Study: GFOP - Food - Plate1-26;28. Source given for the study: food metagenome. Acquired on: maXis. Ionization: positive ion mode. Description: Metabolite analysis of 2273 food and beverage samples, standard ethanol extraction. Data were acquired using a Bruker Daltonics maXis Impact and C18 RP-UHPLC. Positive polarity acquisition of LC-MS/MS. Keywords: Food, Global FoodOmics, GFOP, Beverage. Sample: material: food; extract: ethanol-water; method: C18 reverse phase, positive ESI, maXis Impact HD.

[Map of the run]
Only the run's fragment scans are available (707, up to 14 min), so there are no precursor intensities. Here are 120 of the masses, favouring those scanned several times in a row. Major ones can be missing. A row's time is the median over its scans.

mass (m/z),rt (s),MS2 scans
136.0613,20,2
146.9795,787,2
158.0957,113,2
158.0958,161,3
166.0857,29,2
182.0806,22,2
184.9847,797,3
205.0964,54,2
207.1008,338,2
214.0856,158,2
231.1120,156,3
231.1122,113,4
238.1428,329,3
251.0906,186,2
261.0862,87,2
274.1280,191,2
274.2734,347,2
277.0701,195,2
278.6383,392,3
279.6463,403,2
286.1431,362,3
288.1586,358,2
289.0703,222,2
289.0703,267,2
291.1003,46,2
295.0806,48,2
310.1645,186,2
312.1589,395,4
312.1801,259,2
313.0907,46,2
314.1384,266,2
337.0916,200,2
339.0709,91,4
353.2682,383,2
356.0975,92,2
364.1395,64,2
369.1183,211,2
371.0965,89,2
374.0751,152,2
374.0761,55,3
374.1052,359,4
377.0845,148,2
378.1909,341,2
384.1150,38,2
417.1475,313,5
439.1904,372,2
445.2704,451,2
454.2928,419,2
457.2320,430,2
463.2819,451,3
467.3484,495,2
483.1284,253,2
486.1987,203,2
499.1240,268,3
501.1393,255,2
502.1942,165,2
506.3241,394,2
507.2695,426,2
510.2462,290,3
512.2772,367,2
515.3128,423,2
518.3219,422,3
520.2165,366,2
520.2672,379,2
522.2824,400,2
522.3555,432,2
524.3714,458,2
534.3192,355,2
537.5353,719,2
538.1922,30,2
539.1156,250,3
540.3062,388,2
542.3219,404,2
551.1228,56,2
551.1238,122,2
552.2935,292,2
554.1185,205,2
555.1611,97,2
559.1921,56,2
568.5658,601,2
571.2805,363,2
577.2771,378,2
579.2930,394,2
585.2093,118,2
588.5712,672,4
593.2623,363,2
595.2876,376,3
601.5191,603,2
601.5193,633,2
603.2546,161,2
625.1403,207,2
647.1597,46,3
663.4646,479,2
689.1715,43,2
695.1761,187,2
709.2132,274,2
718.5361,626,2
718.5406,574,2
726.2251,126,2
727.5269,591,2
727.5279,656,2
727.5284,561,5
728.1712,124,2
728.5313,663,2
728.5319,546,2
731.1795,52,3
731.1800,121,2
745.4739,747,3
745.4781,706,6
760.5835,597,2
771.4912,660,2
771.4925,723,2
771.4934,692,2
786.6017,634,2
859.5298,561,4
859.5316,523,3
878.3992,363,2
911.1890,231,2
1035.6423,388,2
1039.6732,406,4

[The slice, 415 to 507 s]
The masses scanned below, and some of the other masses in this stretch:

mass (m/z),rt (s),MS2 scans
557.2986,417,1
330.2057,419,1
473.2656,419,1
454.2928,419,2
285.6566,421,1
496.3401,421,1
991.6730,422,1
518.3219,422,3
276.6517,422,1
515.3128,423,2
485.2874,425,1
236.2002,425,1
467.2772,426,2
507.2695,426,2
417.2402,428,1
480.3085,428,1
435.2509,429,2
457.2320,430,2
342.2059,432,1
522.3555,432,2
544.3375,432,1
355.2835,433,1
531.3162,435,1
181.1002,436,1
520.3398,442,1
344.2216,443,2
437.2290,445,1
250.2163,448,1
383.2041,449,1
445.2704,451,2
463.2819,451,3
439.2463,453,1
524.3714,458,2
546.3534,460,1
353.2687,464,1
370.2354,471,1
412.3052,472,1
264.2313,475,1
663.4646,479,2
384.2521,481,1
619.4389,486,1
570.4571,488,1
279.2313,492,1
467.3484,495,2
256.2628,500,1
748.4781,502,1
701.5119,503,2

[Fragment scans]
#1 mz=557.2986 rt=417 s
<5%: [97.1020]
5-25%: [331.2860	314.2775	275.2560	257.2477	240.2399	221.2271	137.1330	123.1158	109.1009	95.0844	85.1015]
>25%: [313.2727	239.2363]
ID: Tentatively the lipid SQMG 16:0 (C25H48O11S, [M+H]+). Confidence 0.66.
Annotated peaks: 85.1015 = C6H13+; 95.0844 = C7H11+; 109.1009 = C8H13+; 123.1158 = C9H15+; 239.2363 = C16H31O+; 257.2477 = C16H33O2+; 275.2560 = C16H35O3+; 313.2727 = C19H37O3+

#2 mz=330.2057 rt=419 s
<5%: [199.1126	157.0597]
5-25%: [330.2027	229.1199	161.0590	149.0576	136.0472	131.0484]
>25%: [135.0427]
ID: Ion formula C20H28NO3+; adduct and structure open. Confidence 1.00.
Annotated peaks: 131.0484 = C9H7O+ (C11H21NO2 lost); 135.0427 = C8H7O2+ (C12H21NO lost); 161.0590 = C10H9O2+ (C10H19NO lost); 229.1199 = C15H17O2+ (C5H11NO lost); 330.2027 = C20H28NO3+ precursor

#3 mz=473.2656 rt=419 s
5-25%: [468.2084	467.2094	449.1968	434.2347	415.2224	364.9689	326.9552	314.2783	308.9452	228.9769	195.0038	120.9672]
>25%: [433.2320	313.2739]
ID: Ion formula probably C22H43NaO7P+. Another ion of the same compound would help confirm this.

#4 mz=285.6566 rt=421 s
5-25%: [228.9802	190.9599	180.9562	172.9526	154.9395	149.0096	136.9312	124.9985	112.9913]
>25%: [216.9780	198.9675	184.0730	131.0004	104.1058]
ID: No confident formula. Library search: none.

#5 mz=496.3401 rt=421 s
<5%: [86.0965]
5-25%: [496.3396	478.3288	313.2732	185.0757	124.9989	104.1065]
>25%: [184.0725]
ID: Lipid: LPC 16:0 (C24H50NO7P, [M+H]+).
Annotated peaks: 86.0965 = C5H12N+; 104.1065 = C5H14NO+; 124.9989 = C2H6O4P+; 184.0725 = C5H15NO4P+; 313.2732 = C19H37O3+ (C5H14NO4P lost); 478.3288 = C24H49NO6P+ (H2O lost); 496.3396 = C24H51NO7P+ precursor

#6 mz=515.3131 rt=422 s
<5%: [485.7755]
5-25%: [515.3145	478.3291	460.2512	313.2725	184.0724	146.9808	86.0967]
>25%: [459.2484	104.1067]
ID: Precursor loses C4H8 to 459.2484. Fragments with one fitting formula: 104.1067 C5H14NO+, 86.0967 C5H12N+. Possible markers: 104.1067 (choline). No confident formula. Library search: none.

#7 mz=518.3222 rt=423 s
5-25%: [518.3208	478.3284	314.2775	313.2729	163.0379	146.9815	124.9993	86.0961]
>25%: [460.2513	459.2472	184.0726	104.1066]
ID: Elutes with scan 5, and together they fit one molecule, C24H50NO7P, as [M+H]+ there and [M+Na]+ here. Level 3: C24H50NO7P | [M+Na]+ | LPC 16:0 or isomer.
Annotated peaks: 86.0961 = C5H12N+; 104.1066 = C5H14NO+; 146.9815 = C2H5NaO4P+; 313.2729 = C19H37O3+; 459.2472 = C21H41NaO7P+ (C3H9N lost); 518.3208 = C24H50NNaO7P+ precursor

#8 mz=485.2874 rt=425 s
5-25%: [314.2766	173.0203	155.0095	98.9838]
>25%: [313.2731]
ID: [M+H]+ of LPG 16:0, C22H45O9P; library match, given at the level the spectrum supports.
Annotated peaks: 155.0095 = C3H8O5P+; 173.0203 = C3H10O6P+; 313.2731 = C19H37O3+ (C3H9O6P lost)

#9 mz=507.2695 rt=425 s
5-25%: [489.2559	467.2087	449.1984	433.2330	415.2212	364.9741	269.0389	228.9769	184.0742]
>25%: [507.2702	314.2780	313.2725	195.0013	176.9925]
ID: Elutes with scan 8, and the two masses fit one molecule, C22H45O9P, as [M+H]+ there and [M+Na]+ here. Likely the lipid LPG 16:0 (C22H45O9P, [M+Na]+). Confidence 0.82.
Annotated peaks: 176.9925 = C3H7NaO5P+; 195.0013 = C3H9NaO6P+; 313.2725 = C19H37O3+ (C3H8NaO6P lost); 489.2559 = C22H43NaO8P+ (H2O lost); 507.2702 = C22H45NaO9P+ precursor

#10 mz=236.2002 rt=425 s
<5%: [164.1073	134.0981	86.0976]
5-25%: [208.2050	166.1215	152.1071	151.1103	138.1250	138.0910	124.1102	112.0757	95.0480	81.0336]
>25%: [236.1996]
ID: Likely the lipid FA 10:2 amide of piperidine (C15H25NO, [M+H]+). Confidence 0.75.
Annotated peaks: 81.0336 = C5H5O+ (C10H21N lost); 95.0480 = C6H7O+ (C9H19N lost); 112.0757 = C6H10NO+ (C9H16 lost); 138.0910 = C8H12NO+ (C7H14 lost); 151.1103 = C10H15O+ (C5H11N lost); 152.1071 = C9H14NO+ (C6H12 lost); 164.1073 = C10H14NO+ (C5H12 lost); 166.1215 = C10H16NO+ (C5H10 lost); 208.2050 = C14H26N+ (CO lost); 236.1996 = C15H26NO+ precursor

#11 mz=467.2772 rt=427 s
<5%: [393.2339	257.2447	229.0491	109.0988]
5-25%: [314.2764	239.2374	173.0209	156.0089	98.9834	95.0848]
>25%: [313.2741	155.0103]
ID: Elutes with scan 8, and the two masses fit one molecule, C22H45O9P, as [M+H]+ there and [M+H-H2O]+ here. That would make the ion C22H44O8P+.
Annotated peaks: 95.0848 = C7H11+; 98.9834 = H4O4P+; 155.0103 = C3H8O5P+; 173.0209 = C3H10O6P+; 239.2374 = C16H31O+; 257.2447 = C16H33O2+; 313.2741 = C19H37O3+ (C3H7O5P lost)

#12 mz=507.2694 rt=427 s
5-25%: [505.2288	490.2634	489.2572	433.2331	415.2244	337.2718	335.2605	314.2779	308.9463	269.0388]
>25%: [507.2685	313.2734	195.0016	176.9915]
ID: Appears at about the same time as scan 8, and the two masses fit one molecule, C22H45O9P, as [M+H]+ there and [M+Na]+ here. [M+Na]+ of LPG 16:0, C22H45O9P. Confidence 0.90.
Annotated peaks: 176.9915 = C3H7NaO5P+; 195.0016 = C3H9NaO6P+; 313.2734 = C19H37O3+ (C3H8NaO6P lost); 415.2244 = C21H36O6P+; 489.2572 = C22H43NaO8P+ (H2O lost); 507.2685 = C22H45NaO9P+ precursor

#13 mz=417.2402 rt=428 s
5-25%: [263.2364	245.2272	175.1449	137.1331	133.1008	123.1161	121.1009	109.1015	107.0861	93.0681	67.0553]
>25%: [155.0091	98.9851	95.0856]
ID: Ion formula probably C21H38O6P+. Confidence 0.64.
Annotated peaks: 95.0856 = C7H11+; 107.0861 = C8H11+; 109.1015 = C8H13+; 121.1009 = C9H13+; 123.1161 = C9H15+; 133.1008 = C10H13+; 155.0091 = C3H8O5P+; 263.2364 = C18H31O+ (C3H7O5P lost)
Possible structures for C21H37O6P [M+H]+ (probability): 43% CPA(18:2(9Z,12Z)/0:0), CCCCCC=CCC=CCCCCCCCC(=O)OCC1COP(=O)(O)O1; 57% none of these

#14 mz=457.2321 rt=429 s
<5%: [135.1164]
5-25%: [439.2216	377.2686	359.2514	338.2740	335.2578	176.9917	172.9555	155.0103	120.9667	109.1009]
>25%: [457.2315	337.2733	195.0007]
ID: Ion formula C21H39NaO7P+; adduct and structure open.

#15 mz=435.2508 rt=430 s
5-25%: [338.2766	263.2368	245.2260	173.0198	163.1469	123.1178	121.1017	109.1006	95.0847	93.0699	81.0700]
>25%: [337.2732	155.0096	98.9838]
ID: Ion C21H40O7P+, likely [M+H]+ of C21H39O7P; structure open. Confidence 0.92. Likely class: Glycerophospholipids.
Annotated peaks: 81.0700 = C6H9+; 93.0699 = C7H9+; 95.0847 = C7H11+; 98.9838 = H4O4P+; 109.1006 = C8H13+; 121.1017 = C9H13+; 155.0096 = C3H8O5P+; 163.1469 = C12H19+; 173.0198 = C3H10O6P+; 245.2260 = C18H29+; 263.2368 = C18H31O+ (C3H9O6P lost); 337.2732 = C21H37O3+ (H3PO4 lost)

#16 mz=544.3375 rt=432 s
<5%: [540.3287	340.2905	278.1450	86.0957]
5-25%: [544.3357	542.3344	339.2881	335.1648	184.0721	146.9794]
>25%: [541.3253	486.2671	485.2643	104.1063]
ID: Ion C26H52NNaO7P+, likely [M+Na]+ of C26H52NO7P; structure open. Confidence 0.92. Likely class: Glycerophospholipids.
Annotated peaks: 86.0957 = C5H12N+; 104.1063 = C5H14NO+; 339.2881 = C21H39O3+; 485.2643 = C23H43NaO7P+ (C3H9N lost); 544.3357 = C26H52NNaO7P+ precursor

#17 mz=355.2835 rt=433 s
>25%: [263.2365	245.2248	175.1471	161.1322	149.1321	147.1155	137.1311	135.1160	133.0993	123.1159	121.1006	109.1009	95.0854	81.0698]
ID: Ion C21H39O4+, likely [M+H]+ of C21H38O4; structure open. Confidence 0.95.
Annotated peaks: 81.0698 = C6H9+; 95.0854 = C7H11+; 109.1009 = C8H13+; 121.1006 = C9H13+; 123.1159 = C9H15+; 135.1160 = C10H15+; 137.1311 = C10H17+; 147.1155 = C11H15+; 149.1321 = C11H17+; 161.1322 = C12H17+; 175.1471 = C13H19+; 245.2248 = C18H29+; 263.2365 = C18H31O+ (C3H8O3 lost)

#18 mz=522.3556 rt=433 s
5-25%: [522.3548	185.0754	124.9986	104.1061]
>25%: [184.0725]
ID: Appears at about the same time as scan 16, and together they fit one molecule, C26H52NO7P, as [M+Na]+ there and [M+H]+ here. Fragments are those of a lysophosphatidylcholine. Mass fits LPC 18:1, C26H52NO7P, as [M+H]+.
Annotated peaks: 104.1061 = C5H14NO+; 124.9986 = C2H6O4P+; 184.0725 = C5H15NO4P+; 522.3548 = C26H53NO7P+ precursor

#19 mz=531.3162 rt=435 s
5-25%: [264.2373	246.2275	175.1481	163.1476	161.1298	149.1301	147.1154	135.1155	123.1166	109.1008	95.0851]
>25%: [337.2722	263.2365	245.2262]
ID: Ion C27H47O10+, likely [M+H]+ of C27H46O10; structure open. Confidence 0.82.
Annotated peaks: 95.0851 = C7H11+; 109.1008 = C8H13+; 123.1166 = C9H15+; 135.1155 = C10H15+; 147.1154 = C11H15+; 163.1476 = C12H19+; 175.1481 = C13H19+; 245.2262 = C18H29+; 263.2365 = C18H31O+; 337.2722 = C21H37O3+ (C6H10O7 lost)
Possible structures for C27H46O10 [M+H]+ (probability): 26% CCCCCC=CCC=CCCCCCCCC(=O)OCC(O)COC1OC(C(=O)O)C(O)C(O)C1O; 74% none of these

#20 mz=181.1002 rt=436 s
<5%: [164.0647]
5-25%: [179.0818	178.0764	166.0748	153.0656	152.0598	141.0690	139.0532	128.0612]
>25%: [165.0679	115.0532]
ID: Ion formula probably C14H13+. The call may need more than this one scan. Much of the strong signal is not assigned to this ion.

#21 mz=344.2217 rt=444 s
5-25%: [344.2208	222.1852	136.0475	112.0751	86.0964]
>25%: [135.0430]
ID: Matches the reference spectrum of Piperolein B. Formula C21H29NO3, ion [M+H]+, structure O=C(CCCCCCC=Cc1ccc2c(c1)OCO2)N1CCCCC1.
Annotated peaks: 86.0964 = C5H12N+; 112.0751 = C6H10NO+; 135.0430 = C8H7O2+; 222.1852 = C14H24NO+ (C7H6O2 lost); 344.2208 = C21H30NO3+ precursor

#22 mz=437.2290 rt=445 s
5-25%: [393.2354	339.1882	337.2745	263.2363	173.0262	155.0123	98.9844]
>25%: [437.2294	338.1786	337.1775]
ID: Ion formula probably C25H34NaO5+. Confidence 0.66.
Annotated peaks: 263.2363 = C18H31O+ (C7H3NaO4 lost); 437.2294 = C25H34NaO5+ precursor

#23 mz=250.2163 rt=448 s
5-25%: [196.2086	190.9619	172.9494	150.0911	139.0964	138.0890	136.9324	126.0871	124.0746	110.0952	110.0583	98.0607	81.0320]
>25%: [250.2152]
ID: Ion formula C16H28NO+; adduct and structure open. This scan alone may not settle the call.

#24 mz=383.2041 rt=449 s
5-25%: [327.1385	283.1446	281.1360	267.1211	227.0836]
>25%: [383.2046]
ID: [M+Na]+ of C18H32O7; best candidate, uncertain: Tributyl citrate, CCCCOC(=O)CC(O)(CC(=O)OCCCC)C(=O)OCCCC.

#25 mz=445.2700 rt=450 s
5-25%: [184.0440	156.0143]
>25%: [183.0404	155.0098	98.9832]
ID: Ion formula C23H42O6P+; adduct and structure open. Another ion of the same compound would help confirm this. Confidence 0.91.
Annotated peaks: 98.9832 = H4O4P+; 155.0098 = C3H8O5P+; 183.0404 = C5H12O5P+

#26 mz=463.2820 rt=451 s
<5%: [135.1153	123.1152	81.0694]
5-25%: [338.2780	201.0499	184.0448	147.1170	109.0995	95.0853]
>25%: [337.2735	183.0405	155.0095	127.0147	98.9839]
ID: [M+H]+ of C23H43O7P; a weak lead is CCCCCC=CCC=CCCCCCCCC(=O)OCC(O)COP(=O)(O)OCC or something close to it. Confidence 0.52.
Annotated peaks: 81.0694 = C6H9+; 95.0853 = C7H11+; 98.9839 = H4O4P+; 123.1152 = C9H15+; 127.0147 = C2H8O4P+; 135.1153 = C10H15+; 147.1170 = C11H15+; 155.0095 = C3H8O5P+; 183.0405 = C5H12O5P+; 337.2735 = C21H37O3+ (C2H7O4P lost)
Possible structures for C23H43O7P [M+H]+ (probability): 41% CCCCCC=CCC=CCCCCCCCC(=O)OCC(O)COP(=O)(O)OCC; 5% CCCCCC=CCC=CCCCCCCCC(=O)OC(CO)COP(=O)(O)OCC (in silico); 54% none of these

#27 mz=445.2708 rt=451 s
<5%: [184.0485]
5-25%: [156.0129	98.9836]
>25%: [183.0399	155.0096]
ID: Comes out with scan 26, and the two masses fit one molecule, C23H43O7P, as [M+H]+ there and [M+H-H2O]+ here. That would make the ion C23H42O6P+.
Annotated peaks: 98.9836 = H4O4P+; 155.0096 = C3H8O5P+; 183.0399 = C5H12O5P+

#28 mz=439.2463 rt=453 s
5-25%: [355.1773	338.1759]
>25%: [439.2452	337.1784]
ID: Ion C25H36NaO5+, likely [M+Na]+ of C25H36O5; structure open. Confidence 0.95.
Annotated peaks: 337.1784 = C22H25O3+; 439.2452 = C25H36NaO5+ precursor

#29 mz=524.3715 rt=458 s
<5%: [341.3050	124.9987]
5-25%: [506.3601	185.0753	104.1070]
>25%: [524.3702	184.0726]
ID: [M+H]+ of LPC 18:0, C26H54NO7P (rule-based lipid annotation). Branching and the place of the chain on the backbone are not determined.
Annotated peaks: 104.1070 = C5H14NO+; 124.9987 = C2H6O4P+; 184.0726 = C5H15NO4P+; 341.3050 = C21H41O3+ (C5H14NO4P lost); 506.3601 = C26H53NO6P+ (H2O lost); 524.3702 = C26H55NO7P+ precursor

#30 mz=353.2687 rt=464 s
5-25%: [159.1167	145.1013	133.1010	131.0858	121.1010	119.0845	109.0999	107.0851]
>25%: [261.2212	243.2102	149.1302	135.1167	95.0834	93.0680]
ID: Ion C21H37O4+, likely [M+H]+ of C21H36O4; structure open. Confidence 0.98.
Annotated peaks: 107.0851 = C8H11+; 109.0999 = C8H13+; 119.0845 = C9H11+; 121.1010 = C9H13+; 131.0858 = C10H11+; 133.1010 = C10H13+; 135.1167 = C10H15+; 145.1013 = C11H13+; 159.1167 = C12H15+; 243.2102 = C18H27+; 261.2212 = C18H29O+ (C3H8O3 lost)

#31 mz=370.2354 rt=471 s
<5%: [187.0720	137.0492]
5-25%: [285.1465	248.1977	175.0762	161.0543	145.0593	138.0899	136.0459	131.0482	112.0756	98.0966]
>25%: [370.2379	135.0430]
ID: [M+H]+ of C23H31NO3; best candidate, uncertain: O=C(C=CCCCCCCC=Cc1ccc2c(c1)OCO2)N1CCCCC1. Confidence 0.59. Likely class: Benzodioxoles.
Annotated peaks: 98.0966 = C6H12N+; 112.0756 = C6H10NO+; 131.0482 = C9H7O+; 135.0430 = C8H7O2+; 138.0899 = C8H12NO+; 285.1465 = C18H21O3+ (C5H11N lost); 370.2379 = C23H32NO3+ precursor
Possible structures for C23H31NO3 [M+H]+ (probability): 59% O=C(C=CCCCCCCC=Cc1ccc2c(c1)OCO2)N1CCCCC1; 41% none of these

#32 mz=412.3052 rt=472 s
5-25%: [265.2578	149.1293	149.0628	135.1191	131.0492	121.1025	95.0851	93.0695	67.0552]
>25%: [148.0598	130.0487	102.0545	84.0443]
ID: Tentatively the lipid FA 18:1 amide of glutamic acid (C23H41NO5, [M+H]+). Confidence 0.52.
Annotated peaks: 84.0443 = C4H6NO+; 93.0695 = C7H9+; 95.0851 = C7H11+; 102.0545 = C4H8NO2+; 130.0487 = C5H8NO3+; 148.0598 = C5H10NO4+

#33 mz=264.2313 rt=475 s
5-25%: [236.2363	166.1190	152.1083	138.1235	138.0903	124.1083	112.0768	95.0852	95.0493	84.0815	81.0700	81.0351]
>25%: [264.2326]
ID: Ion formula C17H30NO+; adduct and structure open. Confidence 0.99.
Annotated peaks: 81.0700 = C6H9+ (C11H21NO lost); 84.0815 = C5H10N+ (C12H20O lost); 95.0493 = C6H7O+ (C11H23N lost); 95.0852 = C7H11+ (C10H19NO lost); 138.0903 = C8H12NO+ (C9H18 lost); 236.2363 = C16H30N+ (CO lost); 264.2326 = C17H30NO+ precursor

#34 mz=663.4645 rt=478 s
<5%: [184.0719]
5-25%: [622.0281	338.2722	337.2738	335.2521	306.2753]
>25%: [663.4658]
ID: Ion formula probably C33H68NaO11+. Another ion of the same compound would help confirm this.

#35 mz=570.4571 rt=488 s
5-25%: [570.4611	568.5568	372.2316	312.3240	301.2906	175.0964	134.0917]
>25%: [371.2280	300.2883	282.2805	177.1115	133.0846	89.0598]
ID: Ion formula probably C29H64NO9+. This scan alone may not settle the call. Confidence 0.84.
Annotated peaks: 89.0598 = C4H9O2+; 133.0846 = C6H13O3+; 175.0964 = C8H15O4+; 177.1115 = C8H17O4+; 300.2883 = C18H38NO2+; 312.3240 = C20H42NO+; 371.2280 = C16H35O9+ (C13H29N lost); 570.4611 = C29H64NO9+ precursor

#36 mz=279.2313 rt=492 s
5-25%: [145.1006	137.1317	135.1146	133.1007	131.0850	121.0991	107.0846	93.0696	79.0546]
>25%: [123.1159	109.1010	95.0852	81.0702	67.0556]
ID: Likely the lipid FA 18:3 (C18H30O2, [M+H]+). Confidence 0.82.
Annotated peaks: 79.0546 = C6H7+; 81.0702 = C6H9+ (C12H22O2 lost); 93.0696 = C7H9+ (C11H22O2 lost); 95.0852 = C7H11+ (C11H20O2 lost); 107.0846 = C8H11+ (C10H20O2 lost); 109.1010 = C8H13+ (C10H18O2 lost); 123.1159 = C9H15+ (C9H16O2 lost); 131.0850 = C10H11+; 133.1007 = C10H13+ (C8H18O2 lost); 137.1317 = C10H17+ (C8H14O2 lost); 145.1006 = C11H13+

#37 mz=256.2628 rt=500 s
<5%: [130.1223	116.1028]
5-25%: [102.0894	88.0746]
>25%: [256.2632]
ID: Ion formula C16H34NO+; adduct and structure open. This scan alone may not settle the call.

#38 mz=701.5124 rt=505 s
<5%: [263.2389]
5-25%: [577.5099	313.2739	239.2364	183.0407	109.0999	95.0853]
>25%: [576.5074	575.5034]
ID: [M+H]+ of C39H73O8P; a weak lead is 1-palmitoyl-2-linoleoyl-glycero-3-phosphoethanol, CCCCCC=CCC=CCCCCCCCC(=O)OC(COC(=O)CCCCCCCCCCCCCCC)COP(=O)(O)OCC or something close to it. Confidence 0.55.
Annotated peaks: 95.0853 = C7H11+; 109.0999 = C8H13+; 183.0407 = C5H12O5P+; 239.2364 = C16H31O+; 313.2739 = C19H37O3+; 575.5034 = C37H67O4+ (C2H7O4P lost)

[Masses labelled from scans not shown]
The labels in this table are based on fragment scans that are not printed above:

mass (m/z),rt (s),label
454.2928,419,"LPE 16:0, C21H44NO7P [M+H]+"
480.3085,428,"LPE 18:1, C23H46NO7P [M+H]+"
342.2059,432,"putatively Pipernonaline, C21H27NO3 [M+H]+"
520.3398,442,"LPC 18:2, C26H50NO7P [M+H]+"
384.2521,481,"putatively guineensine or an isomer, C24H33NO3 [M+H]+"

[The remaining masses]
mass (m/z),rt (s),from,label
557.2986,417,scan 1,"tentatively SQMG 16:0, C25H48O11S [M+H]+"
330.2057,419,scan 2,C20H28NO3+
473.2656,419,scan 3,tentatively C22H43NaO7P+
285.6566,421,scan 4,unlabelled
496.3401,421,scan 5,"LPC 16:0, C24H50NO7P [M+H]+"
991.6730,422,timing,probably [2M+H]+ of the molecule that gives 496.3401 (LPC 16:0)
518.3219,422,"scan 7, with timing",probably [M+Na]+ of the molecule that gives 496.3401 (LPC 16:0)
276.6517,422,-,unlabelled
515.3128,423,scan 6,unlabelled
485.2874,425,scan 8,"putatively LPG 16:0, C22H45O9P [M+H]+"
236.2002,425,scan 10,"likely FA 10:2 amide of piperidine, C15H25NO [M+H]+"
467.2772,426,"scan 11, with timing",probably [M+H-H2O]+ of the molecule that gives 485.2874 (putatively LPG 16:0)
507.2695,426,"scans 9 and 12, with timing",probably [M+Na]+ of the molecule that gives 485.2874 (putatively LPG 16:0)
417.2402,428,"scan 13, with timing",probably [M+H-H2O]+ of the molecule that gives 435.2509 (C21H39O7P)
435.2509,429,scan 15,probably C21H39O7P [M+H]+
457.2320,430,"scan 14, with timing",probably [M+Na]+ of the molecule that gives 435.2509 (C21H39O7P)
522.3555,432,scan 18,"LPC 18:1, C26H52NO7P [M+H]+"
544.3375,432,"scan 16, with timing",probably [M+Na]+ of the molecule that gives 522.3555 (LPC 18:1)
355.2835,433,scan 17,probably C21H38O4 [M+H]+
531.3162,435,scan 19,probably C27H46O10 [M+H]+
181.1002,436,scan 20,tentatively C14H13+ (the spectrum may be mixed)
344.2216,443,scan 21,"putatively Piperolein B, C21H29NO3 [M+H]+"
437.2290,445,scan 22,tentatively C25H34NaO5+
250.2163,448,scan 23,probably C16H28NO+
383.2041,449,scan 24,"tentatively Tributyl citrate, C18H32O7 [M+Na]+, usually a lab contaminant"
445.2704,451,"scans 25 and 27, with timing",probably [M+H-H2O]+ of the molecule that gives 463.2819 (tentatively CCCCCC=CCC=CCCCCCCCC(=O)OCC(O)COP(=O)(O)OCC or an isomer)
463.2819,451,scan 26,"tentatively CCCCCC=CCC=CCCCCCCCC(=O)OCC(O)COP(=O)(O)OCC or an isomer, C23H43O7P [M+H]+"
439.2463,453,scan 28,probably C25H36O5 [M+Na]+
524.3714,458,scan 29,"LPC 18:0, C26H54NO7P [M+H]+"
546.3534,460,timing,probably [M+Na]+ of the molecule that gives 524.3714 (LPC 18:0)
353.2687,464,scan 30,probably C21H36O4 [M+H]+
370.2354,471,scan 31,"tentatively O=C(C=CCCCCCCC=Cc1ccc2c(c1)OCO2)N1CCCCC1, C23H31NO3 [M+H]+"
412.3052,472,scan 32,"tentatively FA 18:1 amide of glutamic acid, C23H41NO5 [M+H]+"
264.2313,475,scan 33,C17H30NO+
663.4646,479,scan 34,tentatively C33H68NaO11+
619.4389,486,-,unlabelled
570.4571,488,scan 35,tentatively C29H64NO9+
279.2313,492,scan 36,"likely FA 18:3, C18H30O2 [M+H]+"
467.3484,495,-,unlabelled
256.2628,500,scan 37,probably C16H34NO+
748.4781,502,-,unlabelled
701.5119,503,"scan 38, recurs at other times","tentatively 1-palmitoyl-2-linoleoyl-glycero-3-phosphoethanol or an isomer, C39H73O8P [M+H]+ (perhaps background, or a peak's tail)"

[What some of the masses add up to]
- At 421 s, 3 masses probably come from one molecule, LPC 16:0 (C24H50NO7P): 496.3401 [M+H]+, 518.3219 [M+Na]+ and 991.6730 [2M+H]+.
- At 425 s, 3 masses probably come from one molecule, putatively LPG 16:0 (C22H45O9P): 485.2874 [M+H]+, 507.2695 [M+Na]+ and 467.2772 [M+H-H2O]+.
- At 429 s, 3 masses probably come from one molecule, C21H39O7P: 435.2509 [M+H]+, 457.2320 [M+Na]+ and 417.2402 [M+H-H2O]+.
- At 432 s, 2 masses probably come from one molecule, LPC 18:1 (C26H52NO7P): 522.3555 [M+H]+ and 544.3375 [M+Na]+.
- At 451 s, 2 masses probably come from one molecule, tentatively CCCCCC=CCC=CCCCCCCCC(=O)OCC(O)COP(=O)(O)OCC or an isomer (C23H43O7P): 463.2819 [M+H]+ and 445.2704 [M+H-H2O]+.
- At 458 s, 2 masses probably come from one molecule, LPC 18:0 (C26H54NO7P): 524.3714 [M+H]+ and 546.3534 [M+Na]+.